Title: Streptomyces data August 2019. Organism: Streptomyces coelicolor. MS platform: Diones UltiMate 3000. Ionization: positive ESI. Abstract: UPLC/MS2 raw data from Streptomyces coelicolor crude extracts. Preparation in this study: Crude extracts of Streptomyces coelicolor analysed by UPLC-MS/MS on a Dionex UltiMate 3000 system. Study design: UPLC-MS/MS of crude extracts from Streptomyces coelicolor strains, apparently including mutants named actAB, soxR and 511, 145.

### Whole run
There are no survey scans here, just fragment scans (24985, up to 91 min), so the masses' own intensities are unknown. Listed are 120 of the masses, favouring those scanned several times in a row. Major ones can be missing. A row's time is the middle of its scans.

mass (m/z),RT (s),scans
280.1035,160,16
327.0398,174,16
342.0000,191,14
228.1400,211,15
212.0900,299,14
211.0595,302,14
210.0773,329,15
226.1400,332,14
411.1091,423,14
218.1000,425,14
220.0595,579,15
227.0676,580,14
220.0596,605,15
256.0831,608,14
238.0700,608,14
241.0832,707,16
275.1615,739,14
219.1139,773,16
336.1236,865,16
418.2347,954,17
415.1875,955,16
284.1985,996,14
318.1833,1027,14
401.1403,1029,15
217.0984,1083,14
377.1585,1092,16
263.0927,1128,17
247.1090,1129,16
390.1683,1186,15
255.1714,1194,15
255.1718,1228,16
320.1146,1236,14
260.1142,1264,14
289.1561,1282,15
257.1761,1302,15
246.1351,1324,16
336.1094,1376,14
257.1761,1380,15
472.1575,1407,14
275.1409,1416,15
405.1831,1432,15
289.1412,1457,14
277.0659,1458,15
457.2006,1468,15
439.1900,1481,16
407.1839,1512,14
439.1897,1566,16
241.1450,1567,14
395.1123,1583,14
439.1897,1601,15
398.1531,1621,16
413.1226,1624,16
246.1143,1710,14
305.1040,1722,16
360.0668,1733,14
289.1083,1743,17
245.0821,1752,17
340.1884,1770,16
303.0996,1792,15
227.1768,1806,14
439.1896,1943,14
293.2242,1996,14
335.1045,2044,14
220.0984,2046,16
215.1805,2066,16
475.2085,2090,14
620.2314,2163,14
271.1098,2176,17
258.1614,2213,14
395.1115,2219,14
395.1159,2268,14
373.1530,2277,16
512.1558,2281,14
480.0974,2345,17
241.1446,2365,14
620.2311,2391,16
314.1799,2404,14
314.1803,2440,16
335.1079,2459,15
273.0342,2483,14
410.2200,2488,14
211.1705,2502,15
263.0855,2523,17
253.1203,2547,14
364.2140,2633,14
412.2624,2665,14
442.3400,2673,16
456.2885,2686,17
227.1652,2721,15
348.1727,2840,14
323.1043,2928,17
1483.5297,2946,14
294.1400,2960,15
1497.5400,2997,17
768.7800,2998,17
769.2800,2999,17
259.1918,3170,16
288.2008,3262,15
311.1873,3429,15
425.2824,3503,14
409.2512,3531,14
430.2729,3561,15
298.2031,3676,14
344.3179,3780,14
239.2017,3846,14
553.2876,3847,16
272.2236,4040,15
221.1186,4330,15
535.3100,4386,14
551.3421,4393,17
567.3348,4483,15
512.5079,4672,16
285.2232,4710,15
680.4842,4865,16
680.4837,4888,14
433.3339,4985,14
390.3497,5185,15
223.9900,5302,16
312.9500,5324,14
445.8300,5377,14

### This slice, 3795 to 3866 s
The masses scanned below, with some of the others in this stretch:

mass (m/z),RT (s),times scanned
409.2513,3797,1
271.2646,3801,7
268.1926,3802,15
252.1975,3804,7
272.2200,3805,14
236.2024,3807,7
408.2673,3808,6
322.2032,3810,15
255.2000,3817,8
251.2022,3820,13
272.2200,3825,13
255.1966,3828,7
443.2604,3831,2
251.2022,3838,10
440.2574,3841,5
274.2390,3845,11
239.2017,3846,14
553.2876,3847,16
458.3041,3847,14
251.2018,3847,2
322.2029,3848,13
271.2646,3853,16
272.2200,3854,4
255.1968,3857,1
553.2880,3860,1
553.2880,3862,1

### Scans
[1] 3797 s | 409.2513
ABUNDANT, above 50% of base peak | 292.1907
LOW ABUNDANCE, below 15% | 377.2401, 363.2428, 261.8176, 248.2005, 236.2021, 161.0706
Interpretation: Ion formula probably C25H33N2O3+.
Fragment ions:
363.2428: C24H31N2O+ loss of CH2O2
292.1907: C17H26NO3+ loss of C8H7N
236.2021: C15H26NO+ loss of C10H7NO2

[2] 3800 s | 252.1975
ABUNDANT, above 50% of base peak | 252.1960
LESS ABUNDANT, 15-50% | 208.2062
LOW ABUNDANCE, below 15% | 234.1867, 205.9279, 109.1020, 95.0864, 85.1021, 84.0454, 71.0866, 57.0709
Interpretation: Composition C15H26NO2+; not identified further.
Fragment ions:
252.1960: C15H26NO2+ (precursor)
234.1867: C15H24NO+ loss of H2O
208.2062: C14H26N+ loss of CO2
109.1020: C8H13+ loss of C7H13NO2
95.0864: C7H11+ loss of C8H15NO2
85.1021: C6H13+ loss of C9H13NO2
84.0454: C4H6NO+ loss of C11H20O
71.0866: C5H11+ loss of C10H15NO2
57.0709: C4H9+ loss of C11H17NO2

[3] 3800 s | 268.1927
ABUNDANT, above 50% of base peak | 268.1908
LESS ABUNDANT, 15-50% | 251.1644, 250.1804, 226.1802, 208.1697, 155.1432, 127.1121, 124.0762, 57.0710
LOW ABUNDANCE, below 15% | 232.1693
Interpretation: Composition C15H26NO3+; not identified further.
Fragment ions:
268.1908: C15H26NO3+ (precursor)
251.1644: C15H23O3+ loss of NH3
250.1804: C15H24NO2+ loss of H2O
232.1693: C15H22NO+ loss of 2 H2O
226.1802: C13H24NO2+ loss of C2H2O
208.1697: C13H22NO+ loss of C2H4O2
155.1432: C10H19O+ loss of C5H7NO2
127.1121: C8H15O+ loss of C7H11NO2
124.0762: C7H10NO+ loss of C8H16O2
57.0710: C4H9+

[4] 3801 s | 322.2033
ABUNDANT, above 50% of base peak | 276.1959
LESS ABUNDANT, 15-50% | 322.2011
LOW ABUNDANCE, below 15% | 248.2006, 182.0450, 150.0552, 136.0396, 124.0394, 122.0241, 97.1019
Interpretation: Ion C18H28NO4+, likely [M+H]+ of C18H27NO4; structure open.
Fragment ions:
322.2011: C18H28NO4+ (precursor)
276.1959: C17H26NO2+ loss of CH2O2
248.2006: C16H26NO+ loss of C2H2O3
182.0450: C8H8NO4+ loss of C10H20
150.0552: C8H8NO2+ loss of C10H20O2
136.0396: C7H6NO2+ loss of C11H22O2

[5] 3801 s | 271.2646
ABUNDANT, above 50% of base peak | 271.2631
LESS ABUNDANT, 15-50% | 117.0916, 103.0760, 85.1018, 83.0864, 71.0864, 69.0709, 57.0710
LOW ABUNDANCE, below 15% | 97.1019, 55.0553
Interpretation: Ion C17H35O2+, likely [M+H]+ of C17H34O2; structure open.
Fragment ions:
271.2631: C17H35O2+ (precursor)
117.0916: C6H13O2+ loss of C11H22
103.0760: C5H11O2+ loss of C12H24
97.1019: C7H13+ loss of C10H22O2
85.1018: C6H13+ loss of C11H22O2
83.0864: C6H11+ loss of C11H24O2
71.0864: C5H11+
69.0709: C5H9+
57.0710: C4H9+
55.0553: C4H7+
Chance of each structure for C17H34O2 [M+H]+:
Methyl hexadecanoate, CCCCCCCCCCCCCCCC(=O)OC 0.38
not listed 0.62

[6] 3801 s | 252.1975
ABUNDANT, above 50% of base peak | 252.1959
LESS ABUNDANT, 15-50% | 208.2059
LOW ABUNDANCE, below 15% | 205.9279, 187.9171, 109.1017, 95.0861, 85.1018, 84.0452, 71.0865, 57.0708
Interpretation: Composition C15H26NO2+; not identified further.
Fragment ions:
252.1959: C15H26NO2+ (precursor)
208.2059: C14H26N+ loss of CO2
109.1017: C8H13+ loss of C7H13NO2
95.0861: C7H11+ loss of C8H15NO2
85.1018: C6H13+ loss of C9H13NO2
84.0452: C4H6NO+ loss of C11H20O
71.0865: C5H11+ loss of C10H15NO2
57.0708: C4H9+ loss of C11H17NO2

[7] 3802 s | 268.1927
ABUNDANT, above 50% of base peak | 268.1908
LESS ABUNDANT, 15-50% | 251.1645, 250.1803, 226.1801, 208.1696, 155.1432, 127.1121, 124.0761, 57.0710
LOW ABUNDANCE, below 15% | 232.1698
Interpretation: Composition C15H26NO3+; not identified further.
Fragment ions:
268.1908: C15H26NO3+ (precursor)
251.1645: C15H23O3+ loss of NH3
250.1803: C15H24NO2+ loss of H2O
232.1698: C15H22NO+ loss of 2 H2O
226.1801: C13H24NO2+ loss of C2H2O
208.1696: C13H22NO+ loss of C2H4O2
155.1432: C10H19O+ loss of C5H7NO2
127.1121: C8H15O+ loss of C7H11NO2
124.0761: C7H10NO+ loss of C8H16O2
57.0710: C4H9+

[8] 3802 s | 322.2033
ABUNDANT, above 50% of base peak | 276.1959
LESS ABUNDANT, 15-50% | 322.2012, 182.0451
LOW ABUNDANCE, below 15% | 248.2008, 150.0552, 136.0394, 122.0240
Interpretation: Ion C18H28NO4+, likely [M+H]+ of C18H27NO4; structure open.
Fragment ions:
322.2012: C18H28NO4+ (precursor)
276.1959: C17H26NO2+ loss of CH2O2
248.2008: C16H26NO+ loss of C2H2O3
182.0451: C8H8NO4+ loss of C10H20
136.0394: C7H6NO2+ loss of C11H22O2
122.0240: C6H4NO2+

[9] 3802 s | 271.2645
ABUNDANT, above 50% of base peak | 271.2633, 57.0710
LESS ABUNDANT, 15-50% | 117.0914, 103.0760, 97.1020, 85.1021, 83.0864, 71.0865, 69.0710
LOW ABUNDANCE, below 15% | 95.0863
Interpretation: Ion C17H35O2+, likely [M+H]+ of C17H34O2; structure open.
Fragment ions:
271.2633: C17H35O2+ (precursor)
117.0914: C6H13O2+ loss of C11H22
103.0760: C5H11O2+ loss of C12H24
97.1020: C7H13+ loss of C10H22O2
95.0863: C7H11+
85.1021: C6H13+ loss of C11H22O2
83.0864: C6H11+ loss of C11H24O2
71.0865: C5H11+
69.0710: C5H9+
57.0710: C4H9+
Chance of each structure for C17H34O2 [M+H]+:
Methyl hexadecanoate, CCCCCCCCCCCCCCCC(=O)OC 0.38
not listed 0.62

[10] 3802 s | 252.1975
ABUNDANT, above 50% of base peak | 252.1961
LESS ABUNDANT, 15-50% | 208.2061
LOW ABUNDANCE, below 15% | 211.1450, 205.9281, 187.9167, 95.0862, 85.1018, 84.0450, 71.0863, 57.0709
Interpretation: Composition C15H26NO2+; not identified further.
Fragment ions:
252.1961: C15H26NO2+ (precursor)
208.2061: C14H26N+ loss of CO2
95.0862: C7H11+ loss of C8H15NO2
85.1018: C6H13+ loss of C9H13NO2
84.0450: C4H6NO+ loss of C11H20O
71.0863: C5H11+ loss of C10H15NO2
57.0709: C4H9+ loss of C11H17NO2

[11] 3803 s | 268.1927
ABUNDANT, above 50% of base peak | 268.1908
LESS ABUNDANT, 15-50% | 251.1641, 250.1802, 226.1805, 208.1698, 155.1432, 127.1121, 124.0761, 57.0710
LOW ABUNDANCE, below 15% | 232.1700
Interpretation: Composition C15H26NO3+; not identified further.
Fragment ions:
268.1908: C15H26NO3+ (precursor)
251.1641: C15H23O3+ loss of NH3
250.1802: C15H24NO2+ loss of H2O
232.1700: C15H22NO+ loss of 2 H2O
226.1805: C13H24NO2+ loss of C2H2O
208.1698: C13H22NO+ loss of C2H4O2
155.1432: C10H19O+ loss of C5H7NO2
127.1121: C8H15O+ loss of C7H11NO2
124.0761: C7H10NO+ loss of C8H16O2
57.0710: C4H9+

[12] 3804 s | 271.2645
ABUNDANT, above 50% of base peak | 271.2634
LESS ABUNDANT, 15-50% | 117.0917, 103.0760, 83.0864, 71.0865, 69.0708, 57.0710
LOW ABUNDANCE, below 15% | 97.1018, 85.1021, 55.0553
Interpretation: Ion C17H35O2+, likely [M+H]+ of C17H34O2; structure open.
Fragment ions:
271.2634: C17H35O2+ (precursor)
117.0917: C6H13O2+ loss of C11H22
103.0760: C5H11O2+ loss of C12H24
97.1018: C7H13+ loss of C10H22O2
85.1021: C6H13+ loss of C11H22O2
83.0864: C6H11+ loss of C11H24O2
71.0865: C5H11+
69.0708: C5H9+
57.0710: C4H9+
55.0553: C4H7+
Chance of each structure for C17H34O2 [M+H]+:
Methyl hexadecanoate, CCCCCCCCCCCCCCCC(=O)OC 0.38
not listed 0.62

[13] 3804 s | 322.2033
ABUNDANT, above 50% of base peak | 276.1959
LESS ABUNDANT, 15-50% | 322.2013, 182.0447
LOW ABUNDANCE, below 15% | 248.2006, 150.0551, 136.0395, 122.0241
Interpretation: Ion C18H28NO4+, likely [M+H]+ of C18H27NO4; structure open.
Fragment ions:
322.2013: C18H28NO4+ (precursor)
276.1959: C17H26NO2+ loss of CH2O2
248.2006: C16H26NO+ loss of C2H2O3
182.0447: C8H8NO4+ loss of C10H20
150.0551: C8H8NO2+ loss of C10H20O2
136.0395: C7H6NO2+ loss of C11H22O2

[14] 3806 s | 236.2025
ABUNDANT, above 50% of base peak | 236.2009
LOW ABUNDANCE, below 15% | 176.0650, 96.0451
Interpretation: Ion C15H26NO+, likely [M+H]+ of C15H25NO; structure open. A better scan would help confirm this.
Fragment ions:
236.2009: C15H26NO+ (precursor)
96.0451: C5H6NO+ loss of C10H20
Chance of each structure for C15H25NO [M+H]+:
1-decylpyrrole-3-carbaldehyde, CCCCCCCCCCn1ccc(C=O)c1 0.09
1-decylpyrrole-2-carbaldehyde, CCCCCCCCCCn1cccc1C=O 0.05
4-decyl-1H-pyrrole-2-carbaldehyde, CCCCCCCCCCc1c[nH]c(C=O)c1 0.04
3-decoxypyridine, CCCCCCCCCCOc1cccnc1 0.03
not listed 0.79

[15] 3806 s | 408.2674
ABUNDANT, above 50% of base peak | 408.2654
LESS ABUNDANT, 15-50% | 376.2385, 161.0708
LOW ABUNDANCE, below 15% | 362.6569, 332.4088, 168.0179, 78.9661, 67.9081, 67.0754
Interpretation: Ion formula probably C25H34N3O2+.
Fragment ions:
408.2654: C25H34N3O2+ (precursor)
376.2385: C24H30N3O+ loss of CH4O
161.0708: C9H9N2O+
Chance of each structure for C25H33N3O2 [M+H]+:
CCC(O)CC1CCCCCCc2cc1c(C=C1N=C(c3ccc[nH]3)C=C1OC)[nH]2 0.15
not listed 0.85

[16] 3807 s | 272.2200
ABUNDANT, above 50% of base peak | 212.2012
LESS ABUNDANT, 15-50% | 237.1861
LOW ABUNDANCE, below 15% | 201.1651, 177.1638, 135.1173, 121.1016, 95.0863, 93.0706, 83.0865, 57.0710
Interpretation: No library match. Formula: undetermined.

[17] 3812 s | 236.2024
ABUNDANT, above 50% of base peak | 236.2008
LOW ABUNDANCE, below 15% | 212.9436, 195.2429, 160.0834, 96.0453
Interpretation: Ion formula probably C15H26NO+.

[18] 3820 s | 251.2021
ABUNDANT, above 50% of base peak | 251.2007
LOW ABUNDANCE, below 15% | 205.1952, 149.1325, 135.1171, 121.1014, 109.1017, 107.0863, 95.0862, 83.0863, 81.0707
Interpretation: Ion C16H27O2+, likely [M+H]+ of C16H26O2; structure open.
Fragment ions:
251.2007: C16H27O2+ (precursor)
205.1952: C15H25+ loss of CH2O2
149.1325: C11H17+ loss of C5H10O2
135.1171: C10H15+ loss of C6H12O2
121.1014: C9H13+ loss of C7H14O2
109.1017: C8H13+ loss of C8H14O2
107.0863: C8H11+ loss of C8H16O2
95.0862: C7H11+ loss of C9H16O2
83.0863: C6H11+ loss of C10H16O2
81.0707: C6H9+ loss of C10H18O2
Chance of each structure for C16H26O2 [M+H]+:
Sclareolide, CC1(C)CCCC2(C)C1CCC1(C)OC(=O)CC12 0.11
not listed 0.89

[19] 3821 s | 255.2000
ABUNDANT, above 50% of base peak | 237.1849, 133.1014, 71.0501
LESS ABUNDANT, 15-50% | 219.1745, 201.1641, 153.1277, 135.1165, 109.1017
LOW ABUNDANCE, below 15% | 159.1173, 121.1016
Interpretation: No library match. Formula: undetermined.

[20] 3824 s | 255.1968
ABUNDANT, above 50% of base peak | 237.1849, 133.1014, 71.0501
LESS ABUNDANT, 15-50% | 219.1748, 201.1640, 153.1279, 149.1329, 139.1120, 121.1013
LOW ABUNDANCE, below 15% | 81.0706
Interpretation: Composition C15H27O3+; not identified further.
Fragment ions:
237.1849: C15H25O2+ loss of H2O
219.1748: C15H23O+ loss of 2 H2O
201.1640: C15H21+ loss of 3 H2O
153.1279: C10H17O+ loss of C5H10O2
149.1329: C11H17+ loss of C4H10O3
139.1120: C9H15O+ loss of C6H12O2
133.1014: C10H13+
121.1013: C9H13+ loss of C6H14O3
81.0706: C6H9+ loss of C9H18O3
71.0501: C4H7O+ loss of C11H20O2

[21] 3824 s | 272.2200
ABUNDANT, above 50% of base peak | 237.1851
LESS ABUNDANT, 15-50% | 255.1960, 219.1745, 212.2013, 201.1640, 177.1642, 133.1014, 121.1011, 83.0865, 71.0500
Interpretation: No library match. Formula: undetermined. By mass alone: 71.0500 C4H7O+.

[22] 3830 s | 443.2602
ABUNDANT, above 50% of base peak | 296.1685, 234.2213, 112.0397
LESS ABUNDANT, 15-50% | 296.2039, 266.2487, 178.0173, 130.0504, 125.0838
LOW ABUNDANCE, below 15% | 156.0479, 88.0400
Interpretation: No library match. Formula candidates: C22H39N2O5S+, score 0.38. By mass alone: 130.0504 C5H8NO3+, 112.0397 C5H6NO2+, 88.0400 C3H6NO2+.

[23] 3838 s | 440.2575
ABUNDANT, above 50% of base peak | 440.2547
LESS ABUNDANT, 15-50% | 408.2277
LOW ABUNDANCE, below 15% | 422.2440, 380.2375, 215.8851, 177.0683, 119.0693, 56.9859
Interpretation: Ion formula probably C25H34N3O4+.
Fragment ions:
440.2547: C25H34N3O4+ (precursor)
422.2440: C25H32N3O3+ loss of H2O
408.2277: C24H30N3O3+ loss of CH4O
Chance of each structure for C25H33N3O4 [M+H]+:
Rubrumline B, C=CC(C)(C)c1[nH]c2ccc(CC(O)C(C)(C)OC)cc2c1C=C1NC(=O)C(C)NC1=O 0.07
Rubrumazine A, C=CC(C)(C)c1[nH]c2c(CC(O)C(C)(C)OC)cccc2c1C=C1NC(=O)C(C)NC1=O 0.05
not listed 0.88

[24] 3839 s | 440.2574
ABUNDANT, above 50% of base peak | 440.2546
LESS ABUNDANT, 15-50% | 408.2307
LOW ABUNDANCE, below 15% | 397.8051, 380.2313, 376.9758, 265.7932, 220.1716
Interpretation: Ion formula probably C25H34N3O4+.
Fragment ions:
440.2546: C25H34N3O4+ (precursor)
408.2307: C24H30N3O3+ loss of CH4O
Chance of each structure for C25H33N3O4 [M+H]+:
COC1CN(C)C(=O)c2cc(NC(=O)Cc3ccccc3)ccc2OCC(C)NCC1C 0.11
Rubrumline B, C=CC(C)(C)c1[nH]c2ccc(CC(O)C(C)(C)OC)cc2c1C=C1NC(=O)C(C)NC1=O 0.04
COC1CN(C)C(=O)c2cc(NC(=O)c3ccccc3)ccc2OCC(C)N(C)CC1C 0.03
not listed 0.82

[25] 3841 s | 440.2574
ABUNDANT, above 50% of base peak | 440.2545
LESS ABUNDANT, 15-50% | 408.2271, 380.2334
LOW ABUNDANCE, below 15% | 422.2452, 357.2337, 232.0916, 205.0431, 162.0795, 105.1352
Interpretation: Ion formula probably C25H34N3O4+.
Fragment ions:
440.2545: C25H34N3O4+ (precursor)
422.2452: C25H32N3O3+ loss of H2O
408.2271: C24H30N3O3+ loss of CH4O
380.2334: C23H30N3O2+ loss of C2H4O2
162.0795: C9H10N2O+•
Chance of each structure for C25H33N3O4 [M+H]+:
Rubrumline B, C=CC(C)(C)c1[nH]c2ccc(CC(O)C(C)(C)OC)cc2c1C=C1NC(=O)C(C)NC1=O 0.10
Rubrumazine A, C=CC(C)(C)c1[nH]c2c(CC(O)C(C)(C)OC)cccc2c1C=C1NC(=O)C(C)NC1=O 0.04
not listed 0.86

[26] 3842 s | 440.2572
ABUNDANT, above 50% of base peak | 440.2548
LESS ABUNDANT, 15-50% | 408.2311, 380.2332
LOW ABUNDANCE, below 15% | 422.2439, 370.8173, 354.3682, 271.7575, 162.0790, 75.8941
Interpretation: Ion formula probably C25H34N3O4+.
Fragment ions:
440.2548: C25H34N3O4+ (precursor)
422.2439: C25H32N3O3+ loss of H2O
408.2311: C24H30N3O3+ loss of CH4O
380.2332: C23H30N3O2+ loss of C2H4O2
162.0790: C9H10N2O+•
Chance of each structure for C25H33N3O4 [M+H]+:
Rubrumline B, C=CC(C)(C)c1[nH]c2ccc(CC(O)C(C)(C)OC)cc2c1C=C1NC(=O)C(C)NC1=O 0.10
Rubrumazine A, C=CC(C)(C)c1[nH]c2c(CC(O)C(C)(C)OC)cccc2c1C=C1NC(=O)C(C)NC1=O 0.04
not listed 0.86

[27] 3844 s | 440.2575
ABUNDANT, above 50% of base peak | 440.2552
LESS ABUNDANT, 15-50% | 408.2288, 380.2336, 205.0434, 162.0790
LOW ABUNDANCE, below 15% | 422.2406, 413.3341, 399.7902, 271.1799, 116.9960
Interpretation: Ion formula probably C25H34N3O4+.
Fragment ions:
440.2552: C25H34N3O4+ (precursor)
408.2288: C24H30N3O3+ loss of CH4O
380.2336: C23H30N3O2+ loss of C2H4O2
271.1799: C17H23N2O+ loss of C8H11NO3
162.0790: C9H10N2O+•
Chance of each structure for C25H33N3O4 [M+H]+:
Rubrumline B, C=CC(C)(C)c1[nH]c2ccc(CC(O)C(C)(C)OC)cc2c1C=C1NC(=O)C(C)NC1=O 0.10
Rubrumazine A, C=CC(C)(C)c1[nH]c2c(CC(O)C(C)(C)OC)cccc2c1C=C1NC(=O)C(C)NC1=O 0.04
not listed 0.86

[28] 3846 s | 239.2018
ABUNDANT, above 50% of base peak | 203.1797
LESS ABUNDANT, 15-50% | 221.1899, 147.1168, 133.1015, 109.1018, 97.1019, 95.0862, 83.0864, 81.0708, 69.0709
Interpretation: Level 3: related to FA 18:2, with -C3H6 (-42.0470 Da). Likely C15H26O2, observed as [M+H]+. Likely change: C3H6 fewer (shorter chain). The formula is firmer than the structure.
Fragment ions:
221.1899: C15H25O+ loss of H2O
203.1797: C15H23+ loss of 2 H2O
109.1018: C8H13+ loss of C7H14O2
97.1019: C7H13+ loss of C8H14O2
95.0862: C7H11+ loss of C8H16O2
83.0864: C6H11+ loss of C9H16O2
81.0708: C6H9+ loss of C9H18O2
69.0709: C5H9+ loss of C10H18O2

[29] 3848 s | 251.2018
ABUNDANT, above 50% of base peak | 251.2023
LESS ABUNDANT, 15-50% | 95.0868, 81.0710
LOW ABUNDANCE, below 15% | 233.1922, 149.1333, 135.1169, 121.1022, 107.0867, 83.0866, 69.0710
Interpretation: Ion C16H27O2+, likely [M+H]+ of C16H26O2; structure open.
Fragment ions:
251.2023: C16H27O2+ (precursor)
149.1333: C11H17+ loss of C5H10O2
135.1169: C10H15+ loss of C6H12O2
121.1022: C9H13+ loss of C7H14O2
107.0867: C8H11+ loss of C8H16O2
95.0868: C7H11+ loss of C9H16O2
83.0866: C6H11+ loss of C10H16O2
81.0710: C6H9+ loss of C10H18O2
69.0710: C5H9+ loss of C11H18O2
Chance of each structure for C16H26O2 [M+H]+:
Sclareolide, CC1(C)CCCC2(C)C1CCC1(C)OC(=O)CC12 0.43
3E,8Z,11Z-Tetradecatrienyl acetate, CCC=CCC=CCCCC=CCCOC(C)=O 0.03
C=C1CCC2C(C)(C)CCCC2(C)C1CC(=O)O 0.03
not listed 0.51

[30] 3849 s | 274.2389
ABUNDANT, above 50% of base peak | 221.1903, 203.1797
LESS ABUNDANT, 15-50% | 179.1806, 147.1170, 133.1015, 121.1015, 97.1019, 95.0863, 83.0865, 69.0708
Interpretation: Ion C15H32NO3+, likely [M+NH4]+ of C15H28O3; structure open.
Fragment ions:
221.1903: C15H25O+ loss of 2 H2O + NH3
203.1797: C15H23+
179.1806: C13H23+
147.1170: C11H15+
133.1015: C10H13+
121.1015: C9H13+
97.1019: C7H13+ loss of C8H19NO3
95.0863: C7H11+
83.0865: C6H11+ loss of C9H21NO3
69.0708: C5H9+

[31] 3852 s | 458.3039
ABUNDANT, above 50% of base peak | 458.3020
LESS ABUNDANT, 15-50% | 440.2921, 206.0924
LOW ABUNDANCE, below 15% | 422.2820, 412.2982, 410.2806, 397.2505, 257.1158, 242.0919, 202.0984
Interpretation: Composition C26H40N3O4+; not identified further.
Fragment ions:
458.3020: C26H40N3O4+ (precursor)
440.2921: C26H38N3O3+ loss of H2O
422.2820: C26H36N3O2+ loss of 2 H2O
412.2982: C25H38N3O2+ loss of CH2O2
410.2806: C25H36N3O2+ loss of CH4O2
397.2505: C24H33N2O3+ loss of C2H7NO
257.1158: C14H15N3O2+•
242.0919: C13H12N3O2+
206.0924: C10H12N3O2+
202.0984: C11H12N3O+

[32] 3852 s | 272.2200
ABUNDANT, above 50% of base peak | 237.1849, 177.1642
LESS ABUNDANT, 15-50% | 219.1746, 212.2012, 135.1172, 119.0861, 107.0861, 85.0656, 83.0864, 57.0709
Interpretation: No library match. Formula: undetermined. By mass alone: 57.0709 C4H9+.

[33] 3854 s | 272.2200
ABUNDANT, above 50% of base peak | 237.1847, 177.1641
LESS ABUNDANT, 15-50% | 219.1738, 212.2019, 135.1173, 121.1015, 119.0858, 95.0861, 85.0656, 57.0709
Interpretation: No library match. Formula: undetermined. By mass alone: 57.0709 C4H9+.

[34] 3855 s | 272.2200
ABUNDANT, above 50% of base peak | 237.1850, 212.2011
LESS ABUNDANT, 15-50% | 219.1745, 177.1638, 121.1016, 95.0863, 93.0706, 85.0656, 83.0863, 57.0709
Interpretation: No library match. Formula: undetermined. By mass alone: 57.0709 C4H9+.

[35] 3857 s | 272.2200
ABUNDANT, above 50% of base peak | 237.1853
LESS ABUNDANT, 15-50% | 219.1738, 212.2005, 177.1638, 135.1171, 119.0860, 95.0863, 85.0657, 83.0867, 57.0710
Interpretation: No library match. Formula: undetermined.

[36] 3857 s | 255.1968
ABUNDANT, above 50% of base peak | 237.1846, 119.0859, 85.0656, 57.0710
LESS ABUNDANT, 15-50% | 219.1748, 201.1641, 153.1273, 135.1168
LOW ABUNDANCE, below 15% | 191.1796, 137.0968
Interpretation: Composition C15H27O3+; not identified further.
Fragment ions:
237.1846: C15H25O2+ loss of H2O
219.1748: C15H23O+ loss of 2 H2O
201.1641: C15H21+ loss of 3 H2O
191.1796: C14H23+ loss of CH2O2 + H2O
153.1273: C10H17O+ loss of C5H10O2
137.0968: C9H13O+ loss of C6H14O2
135.1168: C10H15+ loss of C5H12O3
119.0859: C9H11+
85.0656: C5H9O+ loss of C10H18O2
57.0710: C4H9+ loss of C11H18O3

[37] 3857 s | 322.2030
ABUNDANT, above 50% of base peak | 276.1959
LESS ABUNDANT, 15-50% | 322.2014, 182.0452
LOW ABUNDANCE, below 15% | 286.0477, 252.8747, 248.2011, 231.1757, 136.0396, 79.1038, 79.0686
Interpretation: Ion C18H28NO4+, likely [M+H]+ of C18H27NO4; structure open.
Fragment ions:
322.2014: C18H28NO4+ (precursor)
276.1959: C17H26NO2+ loss of CH2O2
248.2011: C16H26NO+ loss of C2H2O3
182.0452: C8H8NO4+ loss of C10H20
136.0396: C7H6NO2+ loss of C11H22O2

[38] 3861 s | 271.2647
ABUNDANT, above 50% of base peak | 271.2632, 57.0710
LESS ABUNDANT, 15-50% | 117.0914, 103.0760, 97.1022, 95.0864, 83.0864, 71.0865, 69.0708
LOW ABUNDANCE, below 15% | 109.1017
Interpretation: Ion C17H35O2+, likely [M+H]+ of C17H34O2; structure open.
Fragment ions:
271.2632: C17H35O2+ (precursor)
117.0914: C6H13O2+ loss of C11H22
109.1017: C8H13+
103.0760: C5H11O2+ loss of C12H24
97.1022: C7H13+ loss of C10H22O2
95.0864: C7H11+
83.0864: C6H11+ loss of C11H24O2
71.0865: C5H11+
69.0708: C5H9+
57.0710: C4H9+
Chance of each structure for C17H34O2 [M+H]+:
Methyl hexadecanoate, CCCCCCCCCCCCCCCC(=O)OC 0.38
not listed 0.62

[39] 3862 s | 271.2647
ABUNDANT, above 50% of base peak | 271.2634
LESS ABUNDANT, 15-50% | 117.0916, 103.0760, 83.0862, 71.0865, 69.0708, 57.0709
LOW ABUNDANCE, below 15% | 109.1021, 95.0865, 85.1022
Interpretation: Ion C17H35O2+, likely [M+H]+ of C17H34O2; structure open.
Fragment ions:
271.2634: C17H35O2+ (precursor)
117.0916: C6H13O2+ loss of C11H22
109.1021: C8H13+
103.0760: C5H11O2+ loss of C12H24
95.0865: C7H11+
85.1022: C6H13+ loss of C11H22O2
83.0862: C6H11+ loss of C11H24O2
71.0865: C5H11+
69.0708: C5H9+
57.0709: C4H9+
Chance of each structure for C17H34O2 [M+H]+:
Methyl hexadecanoate, CCCCCCCCCCCCCCCC(=O)OC 0.38
not listed 0.62

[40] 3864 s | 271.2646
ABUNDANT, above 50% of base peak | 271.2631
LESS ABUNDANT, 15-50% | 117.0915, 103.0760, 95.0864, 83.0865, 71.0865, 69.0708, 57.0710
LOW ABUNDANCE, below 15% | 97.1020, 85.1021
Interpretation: Ion C17H35O2+, likely [M+H]+ of C17H34O2; structure open.
Fragment ions:
271.2631: C17H35O2+ (precursor)
117.0915: C6H13O2+ loss of C11H22
103.0760: C5H11O2+ loss of C12H24
97.1020: C7H13+ loss of C10H22O2
95.0864: C7H11+
85.1021: C6H13+ loss of C11H22O2
83.0865: C6H11+ loss of C11H24O2
71.0865: C5H11+
69.0708: C5H9+
57.0710: C4H9+
Chance of each structure for C17H34O2 [M+H]+:
Methyl hexadecanoate, CCCCCCCCCCCCCCCC(=O)OC 0.38
not listed 0.62

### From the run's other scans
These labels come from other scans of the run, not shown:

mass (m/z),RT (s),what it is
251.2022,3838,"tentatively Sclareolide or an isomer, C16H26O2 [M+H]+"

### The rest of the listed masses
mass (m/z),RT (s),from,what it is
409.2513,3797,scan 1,tentatively C25H33N2O3+
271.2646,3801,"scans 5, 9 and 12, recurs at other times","probably C17H34O2 [M+H]+ (perhaps background, or a peak's tail)"
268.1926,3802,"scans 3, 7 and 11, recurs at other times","C15H26NO3+ (perhaps background, or a peak's tail)"
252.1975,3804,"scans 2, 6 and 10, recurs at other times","C15H26NO2+ (perhaps background, or a peak's tail)"
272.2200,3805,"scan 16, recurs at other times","unassigned (perhaps background, or a peak's tail)"
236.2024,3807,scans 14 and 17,probably C15H25NO [M+H]+
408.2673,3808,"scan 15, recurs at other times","tentatively C25H34N3O2+ (perhaps background, or a peak's tail)"
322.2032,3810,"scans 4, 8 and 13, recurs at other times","probably C18H27NO4 [M+H]+ (perhaps background, or a peak's tail)"
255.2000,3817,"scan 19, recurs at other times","unassigned (perhaps background, or a peak's tail)"
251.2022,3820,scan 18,probably C16H26O2 [M+H]+
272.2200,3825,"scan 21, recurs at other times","unassigned (perhaps background, or a peak's tail)"
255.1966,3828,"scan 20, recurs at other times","C15H27O3+ (perhaps background, or a peak's tail)"
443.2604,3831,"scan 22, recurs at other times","unassigned (perhaps background, or a peak's tail)"
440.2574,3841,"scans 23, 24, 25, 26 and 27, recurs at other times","tentatively C25H34N3O4+ (perhaps background, or a peak's tail)"
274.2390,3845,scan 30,probably C15H28O3 [M+NH4]+
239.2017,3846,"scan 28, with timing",probably [M+H-H2O]+ of the molecule that gives 274.2390 (C15H28O3)
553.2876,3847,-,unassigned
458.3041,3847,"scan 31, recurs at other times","C26H40N3O4+ (perhaps background, or a peak's tail)"
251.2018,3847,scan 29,probably C16H26O2 [M+H]+
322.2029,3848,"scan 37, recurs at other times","probably C18H27NO4 [M+H]+ (perhaps background, or a peak's tail)"
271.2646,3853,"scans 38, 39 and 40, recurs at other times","probably C17H34O2 [M+H]+ (perhaps background, or a peak's tail)"
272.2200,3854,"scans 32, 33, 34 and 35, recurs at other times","unassigned (perhaps background, or a peak's tail)"
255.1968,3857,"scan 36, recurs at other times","C15H27O3+ (perhaps background, or a peak's tail)"
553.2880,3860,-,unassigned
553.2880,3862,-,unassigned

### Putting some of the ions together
- At 3845 s, 2 masses probably come from one molecule, C15H28O3: 274.2390 [M+NH4]+ and 239.2017 [M+H-H2O]+.